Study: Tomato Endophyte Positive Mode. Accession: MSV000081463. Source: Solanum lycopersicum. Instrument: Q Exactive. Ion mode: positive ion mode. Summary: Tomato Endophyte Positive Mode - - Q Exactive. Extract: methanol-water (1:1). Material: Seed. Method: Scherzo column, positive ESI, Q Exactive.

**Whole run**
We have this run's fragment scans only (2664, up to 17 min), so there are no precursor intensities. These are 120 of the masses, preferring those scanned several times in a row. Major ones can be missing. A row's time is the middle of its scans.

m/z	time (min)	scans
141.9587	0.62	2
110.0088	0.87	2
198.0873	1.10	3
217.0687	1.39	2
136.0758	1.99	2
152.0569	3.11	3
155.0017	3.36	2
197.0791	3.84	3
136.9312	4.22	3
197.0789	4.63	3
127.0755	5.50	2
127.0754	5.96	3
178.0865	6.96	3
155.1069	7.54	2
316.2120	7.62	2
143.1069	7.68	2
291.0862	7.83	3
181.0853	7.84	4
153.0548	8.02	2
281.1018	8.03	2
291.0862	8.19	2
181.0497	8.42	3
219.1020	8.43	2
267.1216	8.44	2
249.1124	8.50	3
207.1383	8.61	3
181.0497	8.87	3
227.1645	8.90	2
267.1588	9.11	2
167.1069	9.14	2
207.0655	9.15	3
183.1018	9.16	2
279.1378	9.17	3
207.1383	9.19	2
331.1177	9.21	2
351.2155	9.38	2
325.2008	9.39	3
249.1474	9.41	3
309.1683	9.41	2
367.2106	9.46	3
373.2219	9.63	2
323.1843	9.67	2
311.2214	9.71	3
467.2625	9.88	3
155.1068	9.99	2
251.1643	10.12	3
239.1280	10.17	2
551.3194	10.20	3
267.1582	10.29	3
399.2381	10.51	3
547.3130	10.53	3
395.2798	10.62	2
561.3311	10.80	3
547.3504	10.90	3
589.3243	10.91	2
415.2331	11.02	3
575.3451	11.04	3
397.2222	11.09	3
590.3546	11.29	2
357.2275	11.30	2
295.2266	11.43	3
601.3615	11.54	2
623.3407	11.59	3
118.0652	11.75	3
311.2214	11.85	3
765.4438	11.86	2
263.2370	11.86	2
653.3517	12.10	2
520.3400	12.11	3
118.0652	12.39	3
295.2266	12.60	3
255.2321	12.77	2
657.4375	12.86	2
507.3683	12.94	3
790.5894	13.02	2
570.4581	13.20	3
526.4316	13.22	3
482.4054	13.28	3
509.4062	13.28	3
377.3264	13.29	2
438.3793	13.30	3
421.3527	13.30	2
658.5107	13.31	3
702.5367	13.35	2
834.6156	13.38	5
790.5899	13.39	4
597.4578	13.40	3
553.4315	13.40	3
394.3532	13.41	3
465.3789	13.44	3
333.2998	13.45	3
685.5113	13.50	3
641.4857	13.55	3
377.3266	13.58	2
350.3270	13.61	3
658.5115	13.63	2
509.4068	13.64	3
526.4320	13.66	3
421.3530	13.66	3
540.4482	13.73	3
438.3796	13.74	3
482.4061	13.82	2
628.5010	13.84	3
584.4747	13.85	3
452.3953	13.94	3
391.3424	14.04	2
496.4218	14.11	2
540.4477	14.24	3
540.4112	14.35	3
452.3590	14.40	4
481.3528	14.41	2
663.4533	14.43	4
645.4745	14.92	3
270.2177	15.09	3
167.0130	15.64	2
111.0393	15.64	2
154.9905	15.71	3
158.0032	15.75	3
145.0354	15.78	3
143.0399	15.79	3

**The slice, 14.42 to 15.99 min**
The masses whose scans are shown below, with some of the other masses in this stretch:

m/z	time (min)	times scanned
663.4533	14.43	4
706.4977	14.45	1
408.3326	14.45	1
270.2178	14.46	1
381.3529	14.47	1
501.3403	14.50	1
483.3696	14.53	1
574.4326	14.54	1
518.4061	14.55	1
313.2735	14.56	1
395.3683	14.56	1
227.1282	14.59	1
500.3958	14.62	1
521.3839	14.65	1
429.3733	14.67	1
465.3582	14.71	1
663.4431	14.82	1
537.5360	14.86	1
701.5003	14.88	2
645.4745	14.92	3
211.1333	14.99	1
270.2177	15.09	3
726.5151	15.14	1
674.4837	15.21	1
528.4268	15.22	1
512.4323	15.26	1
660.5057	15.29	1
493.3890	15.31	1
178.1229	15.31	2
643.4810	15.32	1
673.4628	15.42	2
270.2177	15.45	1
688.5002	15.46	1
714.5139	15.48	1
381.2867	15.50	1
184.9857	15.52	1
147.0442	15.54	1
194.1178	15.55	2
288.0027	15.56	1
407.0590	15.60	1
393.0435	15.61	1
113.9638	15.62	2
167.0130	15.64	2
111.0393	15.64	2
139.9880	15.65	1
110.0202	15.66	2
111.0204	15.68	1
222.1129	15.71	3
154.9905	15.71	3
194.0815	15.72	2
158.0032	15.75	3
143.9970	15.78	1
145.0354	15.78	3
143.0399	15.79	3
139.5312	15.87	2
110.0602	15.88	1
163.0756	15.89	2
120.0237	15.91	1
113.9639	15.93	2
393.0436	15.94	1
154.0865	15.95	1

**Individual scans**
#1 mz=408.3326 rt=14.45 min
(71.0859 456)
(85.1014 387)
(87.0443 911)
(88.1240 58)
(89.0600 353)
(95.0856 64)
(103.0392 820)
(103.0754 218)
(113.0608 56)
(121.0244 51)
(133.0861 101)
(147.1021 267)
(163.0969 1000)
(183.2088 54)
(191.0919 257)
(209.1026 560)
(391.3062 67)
[M+NH4]+ of C21H42O6; a weak lead is 2-[2-[2-(2-tridecoxyethoxy)ethoxy]ethoxy]acetic acid, CCCCCCCCCCCCCOCCOCCOCCOCC(=O)O or something close to it. Confidence 0.51.
Fragment ions:
  71.0859: C5H11+
  85.1014: C6H13+
  87.0443: C4H7O2+
  95.0856: C7H11+
  103.0392: C4H7O3+
  103.0754: C5H11O2+
  113.0608: C6H9O2+
  147.1021: C7H15O3+
  163.0969: C7H15O4+
  191.0919: C8H15O5+
  209.1026: C8H17O6+
  391.3062: C21H43O6+

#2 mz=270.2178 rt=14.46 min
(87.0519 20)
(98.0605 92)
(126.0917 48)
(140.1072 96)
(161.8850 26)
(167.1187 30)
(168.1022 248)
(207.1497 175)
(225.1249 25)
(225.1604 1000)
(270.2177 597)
Ion C14H28N3O2+, likely [M+H]+ of C14H27N3O2; structure open. Confidence 0.90.
Fragment ions:
  98.0605: C5H8NO+
  126.0917: C7H12NO+
  140.1072: C8H14NO+
  168.1022: C9H14NO2+
  207.1497: C12H19N2O+
  225.1604: C12H21N2O2+
  270.2177: precursor

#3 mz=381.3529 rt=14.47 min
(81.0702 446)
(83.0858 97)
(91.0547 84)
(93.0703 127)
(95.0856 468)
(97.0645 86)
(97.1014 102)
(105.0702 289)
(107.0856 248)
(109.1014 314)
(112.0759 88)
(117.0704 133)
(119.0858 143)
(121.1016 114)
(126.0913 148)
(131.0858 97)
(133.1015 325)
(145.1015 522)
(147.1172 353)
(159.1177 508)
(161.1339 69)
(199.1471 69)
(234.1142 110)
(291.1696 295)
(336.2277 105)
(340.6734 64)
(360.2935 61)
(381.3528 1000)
Ion C28H45+, likely [M+H-2H2O]+ of C28H48O2; structure open. Confidence 0.78. Class: Steroids and steroid derivatives.
Fragment ions:
  81.0702: C6H9+
  83.0858: C6H11+
  91.0547: C7H7+
  93.0703: C7H9+
  95.0856: C7H11+
  97.1014: C7H13+
  105.0702: C8H9+
  107.0856: C8H11+
  109.1014: C8H13+
  117.0704: C9H9+
  119.0858: C9H11+
  121.1016: C9H13+
  131.0858: C10H11+
  133.1015: C10H13+
  145.1015: C11H13+
  147.1172: C11H15+
  159.1177: C12H15+
  381.3528: precursor

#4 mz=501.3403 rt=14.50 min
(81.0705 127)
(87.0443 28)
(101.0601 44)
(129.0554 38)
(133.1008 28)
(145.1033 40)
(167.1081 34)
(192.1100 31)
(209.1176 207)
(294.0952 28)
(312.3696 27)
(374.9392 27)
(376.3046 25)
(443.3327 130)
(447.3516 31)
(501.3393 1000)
Ion C25H50NaO8+, likely [M+Na]+ of C25H50O8; structure open. Confidence 0.84. Class: Carboxylic acids and derivatives. Another ion of the same compound would help confirm this.
Fragment ions:
  81.0705: C6H9+
  87.0443: C4H7O2+
  101.0601: C5H9O2+
  129.0554: C6H9O3+
  133.1008: C10H13+
  209.1176: C12H17O3+
  501.3393: precursor

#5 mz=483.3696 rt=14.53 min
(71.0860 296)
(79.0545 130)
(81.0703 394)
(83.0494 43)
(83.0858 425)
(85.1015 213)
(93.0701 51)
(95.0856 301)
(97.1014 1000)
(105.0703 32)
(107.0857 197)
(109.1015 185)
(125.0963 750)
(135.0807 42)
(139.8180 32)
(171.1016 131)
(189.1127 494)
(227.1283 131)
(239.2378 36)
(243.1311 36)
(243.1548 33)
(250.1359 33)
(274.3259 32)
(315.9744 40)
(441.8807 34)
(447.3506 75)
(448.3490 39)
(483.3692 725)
Candidate ion formulas, none certain: C28H51O6+ 0.63. The first would be C28H50O6 as [M+H]+. Assuming C28H51O6+: assigned product ions: 227.1283 C12H19O4+, 189.1127 C9H17O4+, 171.1016 C9H15O3+, 135.0807 C9H11O+, 125.0963 C8H13O+, 109.1015 C8H13+, 107.0857 C8H11+, 97.1014 C7H13+, 95.0856 C7H11+, 93.0701 C7H9+, 85.1015 C6H13+, 83.0858 C6H11+, 83.0494 C5H7O+, 81.0703 C6H9+, 79.0545 C6H7+, 71.0860 C5H11+.

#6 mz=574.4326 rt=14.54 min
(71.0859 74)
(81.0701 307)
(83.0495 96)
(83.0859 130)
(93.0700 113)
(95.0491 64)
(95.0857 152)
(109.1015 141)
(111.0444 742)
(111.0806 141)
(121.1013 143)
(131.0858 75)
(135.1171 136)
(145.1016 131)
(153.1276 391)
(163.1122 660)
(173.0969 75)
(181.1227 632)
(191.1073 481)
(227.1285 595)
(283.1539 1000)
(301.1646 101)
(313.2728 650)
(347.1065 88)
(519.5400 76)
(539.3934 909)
Best ion formula, uncertain: C31H60NO8+.
Fragment ions:
  71.0859: C5H11+
  81.0701: C6H9+
  83.0495: C5H7O+
  83.0859: C6H11+
  93.0700: C7H9+
  95.0491: C6H7O+
  95.0857: C7H11+
  109.1015: C8H13+
  111.0444: C6H7O2+
  111.0806: C7H11O+
  121.1013: C9H13+
  131.0858: C10H11+
  135.1171: C10H15+
  145.1016: C11H13+
  153.1276: C10H17O+
  163.1122: C11H15O+
  173.0969: C12H13O+
  181.1227: C11H17O2+
  191.1073: C12H15O2+
  227.1285: C12H19O4+
  283.1539: C15H23O5+
  301.1646: C15H25O6+
  539.3934: C31H55O7+

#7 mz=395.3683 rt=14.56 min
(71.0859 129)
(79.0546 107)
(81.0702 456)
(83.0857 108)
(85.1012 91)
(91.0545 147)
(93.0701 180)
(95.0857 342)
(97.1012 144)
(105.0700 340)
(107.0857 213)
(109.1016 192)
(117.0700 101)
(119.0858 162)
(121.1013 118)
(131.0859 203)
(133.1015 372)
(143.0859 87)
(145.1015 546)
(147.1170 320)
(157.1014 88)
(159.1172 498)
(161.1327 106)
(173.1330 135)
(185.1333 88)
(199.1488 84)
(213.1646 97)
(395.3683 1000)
Ion C29H47+, likely [M+H-2H2O]+ of C29H50O2; structure open. Confidence 0.85. Class: Steroids and steroid derivatives.
Fragment ions:
  71.0859: C5H11+
  79.0546: C6H7+
  81.0702: C6H9+
  83.0857: C6H11+
  85.1012: C6H13+
  91.0545: C7H7+
  93.0701: C7H9+
  95.0857: C7H11+
  97.1012: C7H13+
  105.0700: C8H9+
  107.0857: C8H11+
  109.1016: C8H13+
  117.0700: C9H9+
  119.0858: C9H11+
  121.1013: C9H13+
  131.0859: C10H11+
  133.1015: C10H13+
  143.0859: C11H11+
  145.1015: C11H13+
  147.1170: C11H15+
  157.1014: C12H13+
  159.1172: C12H15+
  161.1327: C12H17+
  173.1330: C13H17+
  185.1333: C14H17+
  199.1488: C15H19+
  213.1646: C16H21+
  395.3683: precursor

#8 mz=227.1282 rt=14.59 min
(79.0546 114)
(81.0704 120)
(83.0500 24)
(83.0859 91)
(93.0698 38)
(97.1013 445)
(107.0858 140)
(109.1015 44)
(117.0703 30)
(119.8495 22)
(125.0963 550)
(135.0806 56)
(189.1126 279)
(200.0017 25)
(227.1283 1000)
Ion formula C12H19O4+; adduct and structure open. Confidence 1.00.
Fragment ions:
  79.0546: C6H7+
  81.0704: C6H9+
  83.0500: C5H7O+
  83.0859: C6H11+
  93.0698: C7H9+
  97.1013: C7H13+
  107.0858: C8H11+
  109.1015: C8H13+
  117.0703: C9H9+
  125.0963: C8H13O+
  135.0806: C9H11O+
  189.1126: C9H17O4+
  227.1283: precursor

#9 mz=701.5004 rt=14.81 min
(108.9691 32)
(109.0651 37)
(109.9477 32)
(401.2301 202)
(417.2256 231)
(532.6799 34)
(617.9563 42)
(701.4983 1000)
Best ion formula, uncertain: C40H70NaO8+. This scan alone may not settle the call. Confidence 0.55.
Fragment ions:
  109.0651: C7H9O+
  401.2301: C22H34NaO5+
  417.2256: C22H34NaO6+
  701.4983: precursor

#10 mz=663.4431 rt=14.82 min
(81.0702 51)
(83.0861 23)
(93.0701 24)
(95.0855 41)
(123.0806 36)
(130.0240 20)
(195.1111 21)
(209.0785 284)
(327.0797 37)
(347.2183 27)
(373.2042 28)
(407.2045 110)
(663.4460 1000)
Best ion formula, uncertain: C36H64NaO9+. Another ion of the same compound would help confirm this. Confidence 0.65.
Fragment ions:
  81.0702: C6H9+
  83.0861: C6H11+
  93.0701: C7H9+
  95.0855: C7H11+
  123.0806: C8H11O+
  209.0785: C9H14NaO4+
  407.2045: C20H32NaO7+
  663.4460: precursor

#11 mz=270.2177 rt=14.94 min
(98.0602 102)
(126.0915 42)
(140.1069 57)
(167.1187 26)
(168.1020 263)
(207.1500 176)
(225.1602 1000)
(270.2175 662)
Ion C14H28N3O2+, likely [M+H]+ of C14H27N3O2; structure open. Confidence 0.90.
Fragment ions:
  98.0602: C5H8NO+
  126.0915: C7H12NO+
  140.1069: C8H14NO+
  168.1020: C9H14NO2+
  207.1500: C12H19N2O+
  225.1602: C12H21N2O2+
  270.2175: precursor

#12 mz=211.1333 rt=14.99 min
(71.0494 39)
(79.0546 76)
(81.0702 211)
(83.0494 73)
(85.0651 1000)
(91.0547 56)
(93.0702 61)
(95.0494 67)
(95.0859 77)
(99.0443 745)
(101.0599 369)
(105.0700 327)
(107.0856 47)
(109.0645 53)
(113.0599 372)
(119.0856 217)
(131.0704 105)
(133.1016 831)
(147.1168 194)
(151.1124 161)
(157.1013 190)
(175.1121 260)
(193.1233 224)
Ion formula C12H19O3+; adduct and structure open. Confidence 1.00.
Fragment ions:
  79.0546: C6H7+
  81.0702: C6H9+
  83.0494: C5H7O+
  85.0651: C5H9O+
  91.0547: C7H7+
  93.0702: C7H9+
  95.0494: C6H7O+
  95.0859: C7H11+
  99.0443: C5H7O2+
  101.0599: C5H9O2+
  105.0700: C8H9+
  107.0856: C8H11+
  109.0645: C7H9O+
  113.0599: C6H9O2+
  119.0856: C9H11+
  131.0704: C6H11O3+
  133.1016: C10H13+
  147.1168: C11H15+
  151.1124: C10H15O+
  157.1013: C12H13+
  175.1121: C12H15O+
  193.1233: C12H17O2+

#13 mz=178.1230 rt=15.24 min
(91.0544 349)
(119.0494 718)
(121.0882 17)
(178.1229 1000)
Ion formula C11H16NO+; adduct and structure open. Confidence 0.99.
Fragment ions:
  91.0544: C7H7+
  119.0494: C8H7O+
  178.1229: precursor
Structure candidates for C11H16NO [M]+, most likely first:
  (2-formylphenyl)methyl-trimethylazanium, C[N+](C)(C)Cc1ccccc1C=O 0.37
  (4-formylphenyl)methyl-trimethylazanium, C[N+](C)(C)Cc1ccc(C=O)cc1 0.25
  trimethyl-(2-oxo-1-phenylethyl)azanium, C[N+](C)(C)C(C=O)c1ccccc1 0.05
  trimethyl(phenacyl)azanium, C[N+](C)(C)CC(=O)c1ccccc1 0.05
  something else 0.28

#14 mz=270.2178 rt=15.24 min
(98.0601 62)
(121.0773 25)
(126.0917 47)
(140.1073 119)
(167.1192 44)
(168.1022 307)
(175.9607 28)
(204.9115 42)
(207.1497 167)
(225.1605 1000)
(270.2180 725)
Ion C14H28N3O2+, likely [M+H]+ of C14H27N3O2; structure open. Confidence 0.90.
Fragment ions:
  98.0601: C5H8NO+
  126.0917: C7H12NO+
  140.1073: C8H14NO+
  168.1022: C9H14NO2+
  207.1497: C12H19N2O+
  225.1605: C12H21N2O2+
  270.2180: precursor

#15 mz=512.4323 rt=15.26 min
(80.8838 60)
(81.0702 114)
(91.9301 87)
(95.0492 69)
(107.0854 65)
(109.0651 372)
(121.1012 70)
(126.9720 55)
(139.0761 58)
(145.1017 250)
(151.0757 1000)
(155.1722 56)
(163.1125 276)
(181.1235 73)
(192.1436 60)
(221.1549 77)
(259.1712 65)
Candidate ion formulas, none certain: C30H58NO5+ 0.74. Assuming C30H58NO5+: peaks explained: 221.1549 C14H21O2+, 181.1235 C11H17O2+, 163.1125 C11H15O+, 151.0757 C9H11O2+, 145.1017 C11H13+, 139.0761 C8H11O2+, 121.1012 C9H13+, 109.0651 C7H9O+, 107.0854 C8H11+, 95.0492 C6H7O+, 81.0702 C6H9+.

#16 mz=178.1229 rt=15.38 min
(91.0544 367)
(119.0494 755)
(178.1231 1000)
Ion formula C11H16NO+; adduct and structure open. Confidence 0.99.
Fragment ions:
  91.0544: C7H7+
  119.0494: C8H7O+
  178.1231: precursor
Structure candidates for C11H16NO [M]+, most likely first:
  trimethyl(phenacyl)azanium, C[N+](C)(C)CC(=O)c1ccccc1 0.19
  [(E)-2-(4-hydroxyphenyl)ethenyl]-trimethylazanium, C[N+](C)(C)C=Cc1ccc(O)cc1 0.06
  trimethyl-(4-methylbenzoyl)azanium, Cc1ccc(C(=O)[N+](C)(C)C)cc1 0.06
  (2-formylphenyl)methyl-trimethylazanium, C[N+](C)(C)Cc1ccccc1C=O 0.04
  something else 0.65

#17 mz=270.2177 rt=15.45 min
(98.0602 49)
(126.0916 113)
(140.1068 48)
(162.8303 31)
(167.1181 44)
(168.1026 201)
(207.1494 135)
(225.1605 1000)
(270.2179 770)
Ion C14H28N3O2+, likely [M+H]+ of C14H27N3O2; structure open. Confidence 0.90.
Fragment ions:
  98.0602: C5H8NO+
  126.0916: C7H12NO+
  140.1068: C8H14NO+
  167.1181: C9H15N2O+
  168.1026: C9H14NO2+
  207.1494: C12H19N2O+
  225.1605: C12H21N2O2+
  270.2179: precursor

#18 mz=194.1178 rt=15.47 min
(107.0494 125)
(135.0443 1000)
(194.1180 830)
Ion formula C11H16NO2+; adduct and structure open. Confidence 0.99.
Fragment ions:
  107.0494: C7H7O+
  135.0443: C8H7O2+
  194.1180: precursor

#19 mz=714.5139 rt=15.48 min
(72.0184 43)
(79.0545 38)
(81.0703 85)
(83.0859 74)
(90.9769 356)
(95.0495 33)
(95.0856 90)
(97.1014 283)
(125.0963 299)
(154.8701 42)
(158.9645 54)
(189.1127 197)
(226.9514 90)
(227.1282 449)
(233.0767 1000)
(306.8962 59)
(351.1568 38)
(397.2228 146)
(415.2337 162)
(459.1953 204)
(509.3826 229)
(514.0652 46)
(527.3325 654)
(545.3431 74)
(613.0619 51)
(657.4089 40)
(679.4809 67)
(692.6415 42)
By mass alone: 125.0963 C8H13O+, 97.1014 C7H13+, 95.0856 C7H11+, 83.0859 C6H11+, 81.0703 C6H9+.

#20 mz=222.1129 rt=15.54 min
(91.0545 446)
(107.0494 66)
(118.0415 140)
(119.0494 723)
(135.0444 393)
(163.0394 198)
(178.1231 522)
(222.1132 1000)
Ion formula C12H16NO3+; adduct and structure open. Confidence 1.00.
Fragment ions:
  91.0545: C7H7+
  107.0494: C7H7O+
  118.0415: C8H6O+•
  119.0494: C8H7O+
  135.0444: C8H7O2+
  163.0394: C9H7O3+
  178.1231: C11H16NO+
  222.1132: precursor

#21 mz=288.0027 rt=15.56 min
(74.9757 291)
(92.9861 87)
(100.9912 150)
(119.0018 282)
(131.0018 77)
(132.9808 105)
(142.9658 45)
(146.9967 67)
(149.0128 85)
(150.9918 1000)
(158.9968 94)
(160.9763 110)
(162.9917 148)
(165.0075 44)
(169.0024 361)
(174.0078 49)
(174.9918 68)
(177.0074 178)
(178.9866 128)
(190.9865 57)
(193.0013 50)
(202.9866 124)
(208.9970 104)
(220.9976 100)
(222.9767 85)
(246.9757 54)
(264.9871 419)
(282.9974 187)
Probably not a sample metabolite as such: calcium adduct ion, CaC9H9N2O5Na+. Confidence 0.73.

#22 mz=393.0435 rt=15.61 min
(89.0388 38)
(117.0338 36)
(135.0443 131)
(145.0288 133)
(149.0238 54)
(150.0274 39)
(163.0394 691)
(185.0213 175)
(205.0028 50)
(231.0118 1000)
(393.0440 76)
Ion C15H14NaO11+, likely [M+Na]+ of C15H14O11; structure open. Confidence 0.97.
Fragment ions:
  135.0443: C8H7O2+
  145.0288: C9H5O2+
  149.0238: C8H5O3+
  163.0394: C9H7O3+
  185.0213: C9H6NaO3+
  231.0118: C6H8NaO8+
  393.0440: precursor

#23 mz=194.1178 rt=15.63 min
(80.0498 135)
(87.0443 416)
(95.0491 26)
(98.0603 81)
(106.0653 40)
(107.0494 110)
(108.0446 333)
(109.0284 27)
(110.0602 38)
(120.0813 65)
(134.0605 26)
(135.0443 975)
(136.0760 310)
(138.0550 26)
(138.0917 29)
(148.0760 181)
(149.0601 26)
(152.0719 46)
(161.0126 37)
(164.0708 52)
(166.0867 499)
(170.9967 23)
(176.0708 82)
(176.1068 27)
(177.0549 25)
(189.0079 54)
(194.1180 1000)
Ion C11H16NO2+, likely [M+H]+ of C11H15NO2; structure open. Confidence 0.85.
Fragment ions:
  80.0498: C5H6N+
  87.0443: C4H7O2+
  98.0603: C5H8NO+
  106.0653: C7H8N+
  107.0494: C7H7O+
  108.0446: C6H6NO+
  120.0813: C8H10N+
  135.0443: C8H7O2+
  136.0760: C8H10NO+
  148.0760: C9H10NO+
  164.0708: C9H10NO2+
  166.0867: C9H12NO2+
  194.1180: precursor
Structure candidates, most likely first:
  isoproterenol, CC(C)NCC(O)c1ccc(O)c(O)c1 as [M+H-H2O]+ 0.05
  2-phenyl-2-(propylamino)acetic acid, CCCNC(C(=O)O)c1ccccc1 as [M+H]+ 0.05
  2-phenyl-2-(propan-2-ylamino)acetic acid, CC(C)NC(C(=O)O)c1ccccc1 as [M+H]+ 0.03
  something else 0.87

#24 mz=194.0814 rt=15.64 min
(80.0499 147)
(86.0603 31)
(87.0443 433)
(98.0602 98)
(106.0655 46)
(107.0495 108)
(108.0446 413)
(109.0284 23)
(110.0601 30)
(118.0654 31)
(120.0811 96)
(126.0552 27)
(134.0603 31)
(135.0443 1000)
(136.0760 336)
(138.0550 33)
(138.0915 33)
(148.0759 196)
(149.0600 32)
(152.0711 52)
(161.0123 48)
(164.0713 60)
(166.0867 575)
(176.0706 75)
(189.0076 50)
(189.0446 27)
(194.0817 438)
Ion formula C10H12NO3+; adduct and structure open. Confidence 0.99.
Fragment ions:
  80.0499: C5H6N+
  87.0443: C4H7O2+
  98.0602: C5H8NO+
  106.0655: C7H8N+
  107.0495: C7H7O+
  108.0446: C6H6NO+
  120.0811: C8H10N+
  135.0443: C8H7O2+
  136.0760: C8H10NO+
  148.0759: C9H10NO+
  152.0711: C8H10NO2+
  164.0713: C9H10NO2+
  166.0867: C9H12NO2+
  176.0706: C10H10NO2+
  194.0817: precursor

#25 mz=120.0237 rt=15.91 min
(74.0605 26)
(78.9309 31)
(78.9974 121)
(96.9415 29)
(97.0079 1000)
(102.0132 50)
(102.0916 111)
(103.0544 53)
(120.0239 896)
Unassigned.

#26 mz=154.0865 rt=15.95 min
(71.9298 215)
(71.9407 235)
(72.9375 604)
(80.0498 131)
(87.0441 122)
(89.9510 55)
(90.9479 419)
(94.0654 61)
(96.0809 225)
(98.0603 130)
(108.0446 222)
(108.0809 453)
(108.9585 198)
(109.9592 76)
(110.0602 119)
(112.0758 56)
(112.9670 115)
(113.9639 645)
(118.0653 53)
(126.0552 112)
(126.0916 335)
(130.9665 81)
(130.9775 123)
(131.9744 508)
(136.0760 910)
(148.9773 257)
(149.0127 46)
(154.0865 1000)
Ion formula C8H12NO2+; adduct and structure open. Another ion of the same compound would help confirm this.

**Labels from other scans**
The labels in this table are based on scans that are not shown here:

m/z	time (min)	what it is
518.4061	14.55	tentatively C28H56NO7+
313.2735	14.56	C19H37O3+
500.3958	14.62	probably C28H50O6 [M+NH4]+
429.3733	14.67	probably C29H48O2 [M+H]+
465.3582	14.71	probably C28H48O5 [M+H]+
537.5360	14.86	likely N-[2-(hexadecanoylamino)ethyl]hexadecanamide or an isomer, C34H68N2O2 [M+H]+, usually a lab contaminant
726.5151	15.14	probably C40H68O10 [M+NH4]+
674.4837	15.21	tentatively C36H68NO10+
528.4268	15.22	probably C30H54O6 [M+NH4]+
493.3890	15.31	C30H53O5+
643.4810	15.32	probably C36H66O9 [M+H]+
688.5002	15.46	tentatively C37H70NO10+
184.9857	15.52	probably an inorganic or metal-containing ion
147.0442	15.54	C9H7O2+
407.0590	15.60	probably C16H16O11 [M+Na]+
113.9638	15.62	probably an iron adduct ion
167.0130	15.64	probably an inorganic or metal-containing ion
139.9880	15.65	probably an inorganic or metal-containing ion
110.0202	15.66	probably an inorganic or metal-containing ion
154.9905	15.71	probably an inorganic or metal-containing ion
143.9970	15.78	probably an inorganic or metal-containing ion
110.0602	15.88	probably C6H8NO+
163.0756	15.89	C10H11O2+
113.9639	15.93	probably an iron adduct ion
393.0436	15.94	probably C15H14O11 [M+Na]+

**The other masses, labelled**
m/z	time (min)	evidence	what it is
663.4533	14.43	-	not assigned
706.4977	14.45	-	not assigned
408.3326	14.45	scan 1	tentatively 2-[2-[2-(2-tridecoxyethoxy)ethoxy]ethoxy]acetic acid or an isomer, C21H42O6 [M+NH4]+, usually a lab contaminant
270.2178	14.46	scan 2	probably C14H27N3O2 [M+H]+
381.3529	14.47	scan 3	probably C28H48O2 [M+H-2H2O]+
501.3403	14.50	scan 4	probably C25H50O8 [M+Na]+
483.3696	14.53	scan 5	not assigned
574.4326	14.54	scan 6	tentatively C31H60NO8+
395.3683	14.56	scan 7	probably C29H50O2 [M+H-2H2O]+
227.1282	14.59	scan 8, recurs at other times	C12H19O4+ (perhaps background, or a peak's tail)
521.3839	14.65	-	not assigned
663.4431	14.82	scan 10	tentatively C36H64NaO9+
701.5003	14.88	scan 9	tentatively C40H70NaO8+
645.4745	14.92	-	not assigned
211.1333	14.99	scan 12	C12H19O3+
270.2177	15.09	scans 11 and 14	probably C14H27N3O2 [M+H]+
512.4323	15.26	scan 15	not assigned
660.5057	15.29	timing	probably [M+NH4]+ of the molecule that gives 643.4810 (C36H66O9)
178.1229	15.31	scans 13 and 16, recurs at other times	C11H16NO+ (perhaps background, or a peak's tail)
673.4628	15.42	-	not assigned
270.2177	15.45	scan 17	probably C14H27N3O2 [M+H]+
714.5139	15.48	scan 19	not assigned
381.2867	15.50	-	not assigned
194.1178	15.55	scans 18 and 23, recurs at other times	probably C11H15NO2 [M+H]+ (perhaps background, or a peak's tail)
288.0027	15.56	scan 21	probably a calcium adduct ion
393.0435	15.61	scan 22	probably C15H14O11 [M+Na]+
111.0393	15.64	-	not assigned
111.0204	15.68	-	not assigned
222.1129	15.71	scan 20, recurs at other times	C12H16NO3+ (perhaps background, or a peak's tail)
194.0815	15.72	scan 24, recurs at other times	C10H12NO3+ (perhaps background, or a peak's tail)
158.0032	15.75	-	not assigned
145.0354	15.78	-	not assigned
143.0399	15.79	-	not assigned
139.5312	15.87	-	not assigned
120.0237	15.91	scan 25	not assigned
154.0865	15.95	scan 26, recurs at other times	probably C8H12NO2+ (perhaps background, or a peak's tail)

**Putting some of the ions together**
- At 15.32 min, 2 masses probably come from one molecule, C36H66O9: 643.4810 [M+H]+ and 660.5057 [M+NH4]+.